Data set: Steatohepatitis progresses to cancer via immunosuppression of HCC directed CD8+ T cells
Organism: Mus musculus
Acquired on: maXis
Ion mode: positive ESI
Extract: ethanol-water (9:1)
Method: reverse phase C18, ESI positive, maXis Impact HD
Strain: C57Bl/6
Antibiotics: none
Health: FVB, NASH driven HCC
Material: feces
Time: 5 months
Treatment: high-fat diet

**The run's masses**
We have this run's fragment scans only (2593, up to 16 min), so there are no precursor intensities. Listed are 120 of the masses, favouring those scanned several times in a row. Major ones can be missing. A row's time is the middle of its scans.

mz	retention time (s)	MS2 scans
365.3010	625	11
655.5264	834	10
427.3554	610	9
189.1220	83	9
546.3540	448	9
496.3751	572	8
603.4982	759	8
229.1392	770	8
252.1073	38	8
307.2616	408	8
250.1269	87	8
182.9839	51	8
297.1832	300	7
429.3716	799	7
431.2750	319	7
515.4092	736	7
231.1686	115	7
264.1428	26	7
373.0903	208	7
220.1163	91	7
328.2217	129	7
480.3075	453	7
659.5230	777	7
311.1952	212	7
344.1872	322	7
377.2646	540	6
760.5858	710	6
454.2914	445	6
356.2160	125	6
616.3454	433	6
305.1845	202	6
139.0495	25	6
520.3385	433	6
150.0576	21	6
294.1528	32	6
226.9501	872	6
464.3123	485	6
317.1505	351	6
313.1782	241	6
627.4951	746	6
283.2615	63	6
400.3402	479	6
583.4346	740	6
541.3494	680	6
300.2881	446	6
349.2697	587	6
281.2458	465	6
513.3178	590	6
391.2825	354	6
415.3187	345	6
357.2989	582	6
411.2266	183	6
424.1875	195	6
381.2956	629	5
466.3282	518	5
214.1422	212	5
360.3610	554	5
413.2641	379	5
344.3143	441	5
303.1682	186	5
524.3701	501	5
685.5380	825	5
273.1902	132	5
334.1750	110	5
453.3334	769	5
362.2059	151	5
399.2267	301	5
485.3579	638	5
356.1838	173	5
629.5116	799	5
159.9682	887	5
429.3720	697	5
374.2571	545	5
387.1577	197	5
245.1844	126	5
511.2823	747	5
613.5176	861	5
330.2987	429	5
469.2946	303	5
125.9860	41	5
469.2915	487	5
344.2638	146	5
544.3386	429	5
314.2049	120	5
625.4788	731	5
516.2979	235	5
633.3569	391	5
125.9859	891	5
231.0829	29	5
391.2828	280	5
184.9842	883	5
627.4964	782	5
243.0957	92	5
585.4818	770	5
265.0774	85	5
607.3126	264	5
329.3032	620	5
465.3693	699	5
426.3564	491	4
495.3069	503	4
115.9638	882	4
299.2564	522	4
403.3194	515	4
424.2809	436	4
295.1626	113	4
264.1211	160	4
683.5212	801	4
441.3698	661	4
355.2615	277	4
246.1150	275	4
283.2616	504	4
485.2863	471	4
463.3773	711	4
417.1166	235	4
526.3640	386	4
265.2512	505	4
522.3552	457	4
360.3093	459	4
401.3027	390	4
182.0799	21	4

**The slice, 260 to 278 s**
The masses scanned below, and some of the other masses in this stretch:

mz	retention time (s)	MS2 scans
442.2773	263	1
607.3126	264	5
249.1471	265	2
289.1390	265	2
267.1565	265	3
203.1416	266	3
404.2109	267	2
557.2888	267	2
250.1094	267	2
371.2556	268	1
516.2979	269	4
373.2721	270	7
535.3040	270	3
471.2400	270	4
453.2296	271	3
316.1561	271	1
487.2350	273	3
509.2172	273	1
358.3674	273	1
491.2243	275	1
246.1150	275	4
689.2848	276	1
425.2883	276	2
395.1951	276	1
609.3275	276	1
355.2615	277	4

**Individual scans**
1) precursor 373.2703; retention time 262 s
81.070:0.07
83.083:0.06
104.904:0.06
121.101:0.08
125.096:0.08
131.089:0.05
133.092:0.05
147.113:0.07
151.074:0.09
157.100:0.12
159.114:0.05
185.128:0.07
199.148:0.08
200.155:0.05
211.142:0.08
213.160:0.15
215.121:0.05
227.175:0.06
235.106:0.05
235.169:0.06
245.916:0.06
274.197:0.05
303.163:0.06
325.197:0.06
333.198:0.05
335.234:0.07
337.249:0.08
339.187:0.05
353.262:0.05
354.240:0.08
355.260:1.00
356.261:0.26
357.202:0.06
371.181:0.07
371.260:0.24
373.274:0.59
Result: Mass differences fit H2O to 355.260. Ion C24H37O3+, likely [M+H-2H2O]+ of C24H40O5; structure open. Confidence 0.75. Likely class: Steroids and steroid derivatives. A better scan would help confirm this.

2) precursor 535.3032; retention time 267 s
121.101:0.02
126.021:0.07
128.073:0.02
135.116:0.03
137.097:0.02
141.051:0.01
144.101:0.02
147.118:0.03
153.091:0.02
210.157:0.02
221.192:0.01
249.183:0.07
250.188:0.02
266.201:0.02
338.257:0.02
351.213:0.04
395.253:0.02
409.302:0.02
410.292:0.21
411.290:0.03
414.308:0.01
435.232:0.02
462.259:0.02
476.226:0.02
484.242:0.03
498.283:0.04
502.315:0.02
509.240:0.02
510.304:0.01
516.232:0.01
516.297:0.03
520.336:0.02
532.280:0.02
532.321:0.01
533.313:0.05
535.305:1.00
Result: Ion C25H47N2O8S+, likely [M+H]+ of C25H46N2O8S; structure open. A better scan would help confirm this. Confidence 0.73.
Candidates for C25H46N2O8S [M+H]+, with the chance of each:
  15% C[N+](C)(C)CC(CC(=O)[O-])OC(=O)CCCCCCCC=CCCCCCC(=O)NCCS(=O)(=O)O (in silico)
  85% none of these

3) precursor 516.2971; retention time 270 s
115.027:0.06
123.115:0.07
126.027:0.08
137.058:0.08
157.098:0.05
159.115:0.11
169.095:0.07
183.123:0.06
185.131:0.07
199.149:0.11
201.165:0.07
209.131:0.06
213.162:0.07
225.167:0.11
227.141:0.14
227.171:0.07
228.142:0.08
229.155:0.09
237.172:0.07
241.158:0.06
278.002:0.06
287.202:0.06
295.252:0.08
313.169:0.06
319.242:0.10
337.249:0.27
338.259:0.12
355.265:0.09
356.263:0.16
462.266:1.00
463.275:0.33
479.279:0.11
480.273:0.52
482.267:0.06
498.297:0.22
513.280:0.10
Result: Mass differences fit 2 H2O to 480.273, 3 H2O to 462.266. Likely Taurocholic acid, CC(CCC(=O)NCCS(=O)(=O)O)C1CCC2C3C(O)CC4CC(O)CCC4(C)C3CC(O)C12C or a close isomer (C26H45NO7S, [M+H]+). Confidence 0.81.
Candidates for C26H45NO7S [M+H]+, with the chance of each:
  17% Taurocholic acid, CC(CCC(=O)NCCS(=O)(=O)O)C1CCC2C3C(O)CC4CC(O)CCC4(C)C3CC(O)C12C
  12% CC(CCC(=O)NCCS(=O)(=O)O)C1CCC2C3(O)CCC4CC(O)CCC4(C)C3CC(O)C12C
  9% taurohyocholic acid, CC(CCC(=O)NCCS(=O)(=O)O)C1CCC2C3C(O)C(O)C4CC(O)CCC4(C)C3CCC12C
  3% CC(CCC(=O)NCCS(=O)(=O)O)C1CCC2C3C(O)CC4CC(O)CCC4(C)C3C(O)CC12C
  59% none of these

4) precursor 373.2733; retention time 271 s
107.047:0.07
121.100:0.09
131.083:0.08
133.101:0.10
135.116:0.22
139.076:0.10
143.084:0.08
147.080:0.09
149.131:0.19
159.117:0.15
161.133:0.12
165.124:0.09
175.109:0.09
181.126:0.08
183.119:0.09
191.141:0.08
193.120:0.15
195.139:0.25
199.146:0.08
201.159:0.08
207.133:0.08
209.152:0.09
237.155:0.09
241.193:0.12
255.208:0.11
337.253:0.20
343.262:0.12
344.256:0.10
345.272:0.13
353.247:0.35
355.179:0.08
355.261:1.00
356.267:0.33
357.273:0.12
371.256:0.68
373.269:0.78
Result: Best ion formula, uncertain: C24H37O3+. Confidence 0.88.

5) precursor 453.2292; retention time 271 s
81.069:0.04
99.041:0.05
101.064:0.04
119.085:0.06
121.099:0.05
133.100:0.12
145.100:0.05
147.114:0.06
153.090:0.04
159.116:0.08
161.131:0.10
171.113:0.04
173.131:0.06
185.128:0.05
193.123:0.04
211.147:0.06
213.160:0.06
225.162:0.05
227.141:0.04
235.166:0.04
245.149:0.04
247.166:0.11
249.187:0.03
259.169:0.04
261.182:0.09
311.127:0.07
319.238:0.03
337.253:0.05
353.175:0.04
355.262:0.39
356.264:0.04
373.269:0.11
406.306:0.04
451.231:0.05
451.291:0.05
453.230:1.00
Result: Mass differences fit SO3 to 373.269. Best ion formula, uncertain: C24H37O6S+. Confidence 0.57. Likely class: Steroids and steroid derivatives.

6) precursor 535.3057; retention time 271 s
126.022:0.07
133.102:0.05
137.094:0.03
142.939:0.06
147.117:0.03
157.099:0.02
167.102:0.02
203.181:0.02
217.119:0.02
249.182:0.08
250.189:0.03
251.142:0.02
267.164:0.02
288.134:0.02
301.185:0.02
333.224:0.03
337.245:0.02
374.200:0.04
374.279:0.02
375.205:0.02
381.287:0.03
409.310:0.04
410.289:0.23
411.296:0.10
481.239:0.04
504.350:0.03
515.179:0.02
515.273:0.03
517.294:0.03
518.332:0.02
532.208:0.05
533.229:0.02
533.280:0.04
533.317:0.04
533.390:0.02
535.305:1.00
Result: Mass differences fit H2O to 517.294. Best ion formula, uncertain: C25H47N2O8S+. A better scan would help confirm this. Confidence 0.70.
Candidates for C25H46N2O8S [M+H]+, with the chance of each:
  13% C[N+](C)(C)CC(CC(=O)[O-])OC(=O)CCCCCCCC=CCCCCCC(=O)NCCS(=O)(=O)O (in silico)
  87% none of these

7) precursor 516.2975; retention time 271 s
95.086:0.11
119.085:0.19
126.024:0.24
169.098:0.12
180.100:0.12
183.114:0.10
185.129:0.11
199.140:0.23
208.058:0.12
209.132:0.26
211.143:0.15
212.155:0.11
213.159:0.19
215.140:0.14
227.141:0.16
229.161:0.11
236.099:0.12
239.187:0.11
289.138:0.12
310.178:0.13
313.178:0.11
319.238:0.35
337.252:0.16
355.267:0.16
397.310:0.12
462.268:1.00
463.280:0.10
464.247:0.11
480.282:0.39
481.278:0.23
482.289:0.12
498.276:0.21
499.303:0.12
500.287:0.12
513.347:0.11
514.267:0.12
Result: Assigned ions: 462.268 C26H40NO4S+, 319.238 C24H31+, 119.085 C9H11+. Tentatively Taurocholic acid, CC(CCC(=O)NCCS(=O)(=O)O)C1CCC2C3C(O)CC4CC(O)CCC4(C)C3CC(O)C12C or a related isomer (C26H45NO7S, [M+H]+). Confidence 0.58.

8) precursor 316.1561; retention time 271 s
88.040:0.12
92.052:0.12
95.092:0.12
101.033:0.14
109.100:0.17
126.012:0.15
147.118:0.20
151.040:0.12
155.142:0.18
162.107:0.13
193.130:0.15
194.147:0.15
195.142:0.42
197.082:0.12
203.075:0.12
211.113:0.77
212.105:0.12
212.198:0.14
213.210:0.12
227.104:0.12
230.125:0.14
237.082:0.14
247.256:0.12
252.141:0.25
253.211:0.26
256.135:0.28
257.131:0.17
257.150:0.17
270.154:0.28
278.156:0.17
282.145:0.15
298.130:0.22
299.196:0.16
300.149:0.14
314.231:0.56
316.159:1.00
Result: Mass differences fit C2H4O2 to 256.135, CH2O2 + H2O to 252.141. By mass alone: 101.033 C3H5N2O2+, 88.040 C3H6NO2+.

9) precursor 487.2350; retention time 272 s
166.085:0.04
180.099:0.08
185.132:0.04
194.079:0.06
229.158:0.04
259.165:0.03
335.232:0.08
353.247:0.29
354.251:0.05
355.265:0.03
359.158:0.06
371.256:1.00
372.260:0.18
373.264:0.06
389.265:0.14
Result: Ion C24H39O8S+, likely [M+H]+ of C24H38O8S; structure open. Confidence 0.75.
Candidates for C24H38O8S [M+H]+, with the chance of each:
  32% CC(CCC(=O)O)C1CCC2C3C(OS(=O)(=O)O)CC4CC(=O)CCC4(C)C3CC(O)C12C
  4% CC(CCC(=O)O)C1CCC2C3C(O)CC4CC(=O)CCC4(C)C3CC(OS(=O)(=O)O)C12C (in silico)
  3% CC(CCC(=O)O)C1CCC2C3C(O)C=C4CC(OS(=O)(=O)O)CCC4(C)C3CC(O)C12C (in silico)
  61% none of these

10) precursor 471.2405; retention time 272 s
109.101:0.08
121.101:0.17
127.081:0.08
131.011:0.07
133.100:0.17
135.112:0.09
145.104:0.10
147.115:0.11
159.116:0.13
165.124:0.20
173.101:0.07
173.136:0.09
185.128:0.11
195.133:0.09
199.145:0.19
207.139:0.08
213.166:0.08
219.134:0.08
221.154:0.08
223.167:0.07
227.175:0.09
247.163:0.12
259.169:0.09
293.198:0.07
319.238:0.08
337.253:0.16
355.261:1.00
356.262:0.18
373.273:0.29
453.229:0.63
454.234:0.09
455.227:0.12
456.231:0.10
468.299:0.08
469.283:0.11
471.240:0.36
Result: The ion is C24H39O7S+. Confidence 0.92. Likely class: Steroids and steroid derivatives.

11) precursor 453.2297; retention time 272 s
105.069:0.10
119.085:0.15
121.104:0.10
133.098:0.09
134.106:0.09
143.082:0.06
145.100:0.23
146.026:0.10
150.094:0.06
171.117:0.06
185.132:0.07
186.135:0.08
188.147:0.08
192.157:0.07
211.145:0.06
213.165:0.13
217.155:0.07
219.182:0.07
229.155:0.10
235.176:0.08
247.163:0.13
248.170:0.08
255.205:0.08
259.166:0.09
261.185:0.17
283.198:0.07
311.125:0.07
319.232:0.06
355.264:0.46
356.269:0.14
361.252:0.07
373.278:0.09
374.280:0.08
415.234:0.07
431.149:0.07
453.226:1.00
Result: Best ion formula, uncertain: C24H37O6S+. This ion alone may not settle the call. Confidence 0.66.

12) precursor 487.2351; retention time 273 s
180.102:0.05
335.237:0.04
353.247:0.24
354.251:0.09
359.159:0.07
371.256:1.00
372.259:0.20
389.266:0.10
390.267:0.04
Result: Ion C24H39O8S+, likely [M+H]+ of C24H38O8S; structure open. Confidence 0.76. Likely class: Steroids and steroid derivatives.
Candidates for C24H38O8S [M+H]+, with the chance of each:
  32% CC(CCC(=O)O)C1CCC2C3C(OS(=O)(=O)O)CC4CC(=O)CCC4(C)C3CC(O)C12C
  4% CC(CCC(=O)O)C1CCC2C3C(O)CC4CC(=O)CCC4(C)C3CC(OS(=O)(=O)O)C12C (in silico)
  3% CC(CCC(=O)O)C1CCC2C3C(O)C=C4CC(OS(=O)(=O)O)CCC4(C)C3CC(O)C12C (in silico)
  61% none of these

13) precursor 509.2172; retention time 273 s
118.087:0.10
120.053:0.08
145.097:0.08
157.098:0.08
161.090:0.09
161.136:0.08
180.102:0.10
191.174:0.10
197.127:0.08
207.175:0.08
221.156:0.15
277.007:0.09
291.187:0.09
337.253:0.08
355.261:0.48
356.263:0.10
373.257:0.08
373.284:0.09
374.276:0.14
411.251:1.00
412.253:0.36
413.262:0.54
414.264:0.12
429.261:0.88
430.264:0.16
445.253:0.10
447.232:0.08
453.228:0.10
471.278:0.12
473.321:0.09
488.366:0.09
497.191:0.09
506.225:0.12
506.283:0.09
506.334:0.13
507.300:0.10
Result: Elutes with scan 9, and the two masses fit one molecule, C24H38O8S, as [M+H]+ there and [M+Na]+ here. The ion is then C24H38NaO8S+.

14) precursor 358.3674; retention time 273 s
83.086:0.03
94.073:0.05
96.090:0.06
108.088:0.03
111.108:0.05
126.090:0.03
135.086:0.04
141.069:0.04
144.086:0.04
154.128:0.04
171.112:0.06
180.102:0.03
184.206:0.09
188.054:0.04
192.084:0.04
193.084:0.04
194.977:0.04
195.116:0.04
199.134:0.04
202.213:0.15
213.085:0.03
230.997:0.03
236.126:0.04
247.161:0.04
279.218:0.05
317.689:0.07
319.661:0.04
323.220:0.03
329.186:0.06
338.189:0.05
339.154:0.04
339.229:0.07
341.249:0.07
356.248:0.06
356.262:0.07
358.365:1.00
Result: Best ion formula, uncertain: C22H48NO2+. A better scan would help confirm this.

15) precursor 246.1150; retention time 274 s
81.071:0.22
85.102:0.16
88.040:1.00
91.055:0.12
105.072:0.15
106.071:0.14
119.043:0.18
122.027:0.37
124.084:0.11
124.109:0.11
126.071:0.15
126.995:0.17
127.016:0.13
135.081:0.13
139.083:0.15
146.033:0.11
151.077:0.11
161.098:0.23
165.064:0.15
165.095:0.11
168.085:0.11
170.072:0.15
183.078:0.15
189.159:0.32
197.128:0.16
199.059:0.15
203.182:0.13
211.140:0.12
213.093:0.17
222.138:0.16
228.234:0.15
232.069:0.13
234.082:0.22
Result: By mass alone: 88.040 C3H6NO2+, 85.102 C6H13+, 81.071 C6H9+.

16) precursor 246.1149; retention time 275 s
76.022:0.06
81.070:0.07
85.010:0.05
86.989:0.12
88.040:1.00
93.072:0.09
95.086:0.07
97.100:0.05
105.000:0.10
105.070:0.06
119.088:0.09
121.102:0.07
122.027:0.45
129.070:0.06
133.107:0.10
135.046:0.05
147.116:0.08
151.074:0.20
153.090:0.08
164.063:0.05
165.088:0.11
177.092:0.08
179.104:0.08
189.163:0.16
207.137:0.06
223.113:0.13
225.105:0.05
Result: By mass alone: 121.102 C9H13+, 97.100 C7H13+, 95.086 C7H11+, 88.040 C3H6NO2+, 81.070 C6H9+. Formula candidates: C11H20NO3S+ 0.42.

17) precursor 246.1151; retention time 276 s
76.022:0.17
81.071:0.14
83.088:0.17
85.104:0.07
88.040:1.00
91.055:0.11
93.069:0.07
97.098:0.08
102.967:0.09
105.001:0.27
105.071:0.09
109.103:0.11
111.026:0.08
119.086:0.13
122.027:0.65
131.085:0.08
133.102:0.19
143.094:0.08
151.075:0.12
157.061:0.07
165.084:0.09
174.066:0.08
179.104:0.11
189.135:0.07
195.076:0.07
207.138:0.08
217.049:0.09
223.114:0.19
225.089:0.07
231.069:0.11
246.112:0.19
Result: By mass alone: 88.040 C3H6NO2+. Formula candidates: C11H20NO3S+ 0.38.

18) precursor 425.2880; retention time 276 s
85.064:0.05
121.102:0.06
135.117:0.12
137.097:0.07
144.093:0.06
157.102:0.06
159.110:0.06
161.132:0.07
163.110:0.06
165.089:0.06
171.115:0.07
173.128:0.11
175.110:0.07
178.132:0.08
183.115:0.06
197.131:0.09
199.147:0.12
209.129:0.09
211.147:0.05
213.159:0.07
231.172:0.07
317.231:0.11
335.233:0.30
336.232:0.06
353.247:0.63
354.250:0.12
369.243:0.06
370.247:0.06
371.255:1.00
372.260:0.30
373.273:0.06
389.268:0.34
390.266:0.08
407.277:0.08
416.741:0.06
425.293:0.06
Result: Ion C24H41O6+, likely [M+H]+ of C24H40O6; structure open. Confidence 0.93.

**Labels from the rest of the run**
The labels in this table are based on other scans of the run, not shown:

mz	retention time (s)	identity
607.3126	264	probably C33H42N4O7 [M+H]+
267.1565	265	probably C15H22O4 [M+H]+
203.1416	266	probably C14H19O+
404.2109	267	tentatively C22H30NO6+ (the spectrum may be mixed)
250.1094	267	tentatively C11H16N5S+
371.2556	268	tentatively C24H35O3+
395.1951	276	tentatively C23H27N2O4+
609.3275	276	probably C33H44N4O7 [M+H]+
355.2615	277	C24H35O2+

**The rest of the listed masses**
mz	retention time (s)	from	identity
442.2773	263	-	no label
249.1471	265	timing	probably [M+H-H2O]+ of the molecule that gives 267.1565 (C15H22O4)
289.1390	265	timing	probably [M+Na]+ of the molecule that gives 267.1565 (C15H22O4)
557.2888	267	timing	probably [M+Na]+ of the molecule that gives 535.3040 (C25H46N2O8S)
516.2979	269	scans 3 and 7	likely Taurocholic acid or an isomer, C26H45NO7S [M+H]+
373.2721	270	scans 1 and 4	probably C24H40O5 [M+H-2H2O]+
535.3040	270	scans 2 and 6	probably C25H46N2O8S [M+H]+
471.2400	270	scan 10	C24H39O7S+
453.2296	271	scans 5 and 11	tentatively C24H37O6S+
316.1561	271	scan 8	no label
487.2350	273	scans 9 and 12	probably C24H38O8S [M+H]+
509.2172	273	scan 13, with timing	probably [M+Na]+ of the molecule that gives 487.2350 (C24H38O8S)
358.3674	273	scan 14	tentatively C22H48NO2+
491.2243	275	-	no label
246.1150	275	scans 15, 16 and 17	no label
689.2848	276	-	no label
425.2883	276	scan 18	probably C24H40O6 [M+H]+

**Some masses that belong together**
- At 265 s, 3 masses probably come from one molecule, C15H22O4: 267.1565 [M+H]+, 289.1390 [M+Na]+ and 249.1471 [M+H-H2O]+.
- At 270 s, 2 masses probably come from one molecule, C25H46N2O8S: 535.3040 [M+H]+ and 557.2888 [M+Na]+.
- At 273 s, 2 masses probably come from one molecule, C24H38O8S: 487.2350 [M+H]+ and 509.2172 [M+Na]+.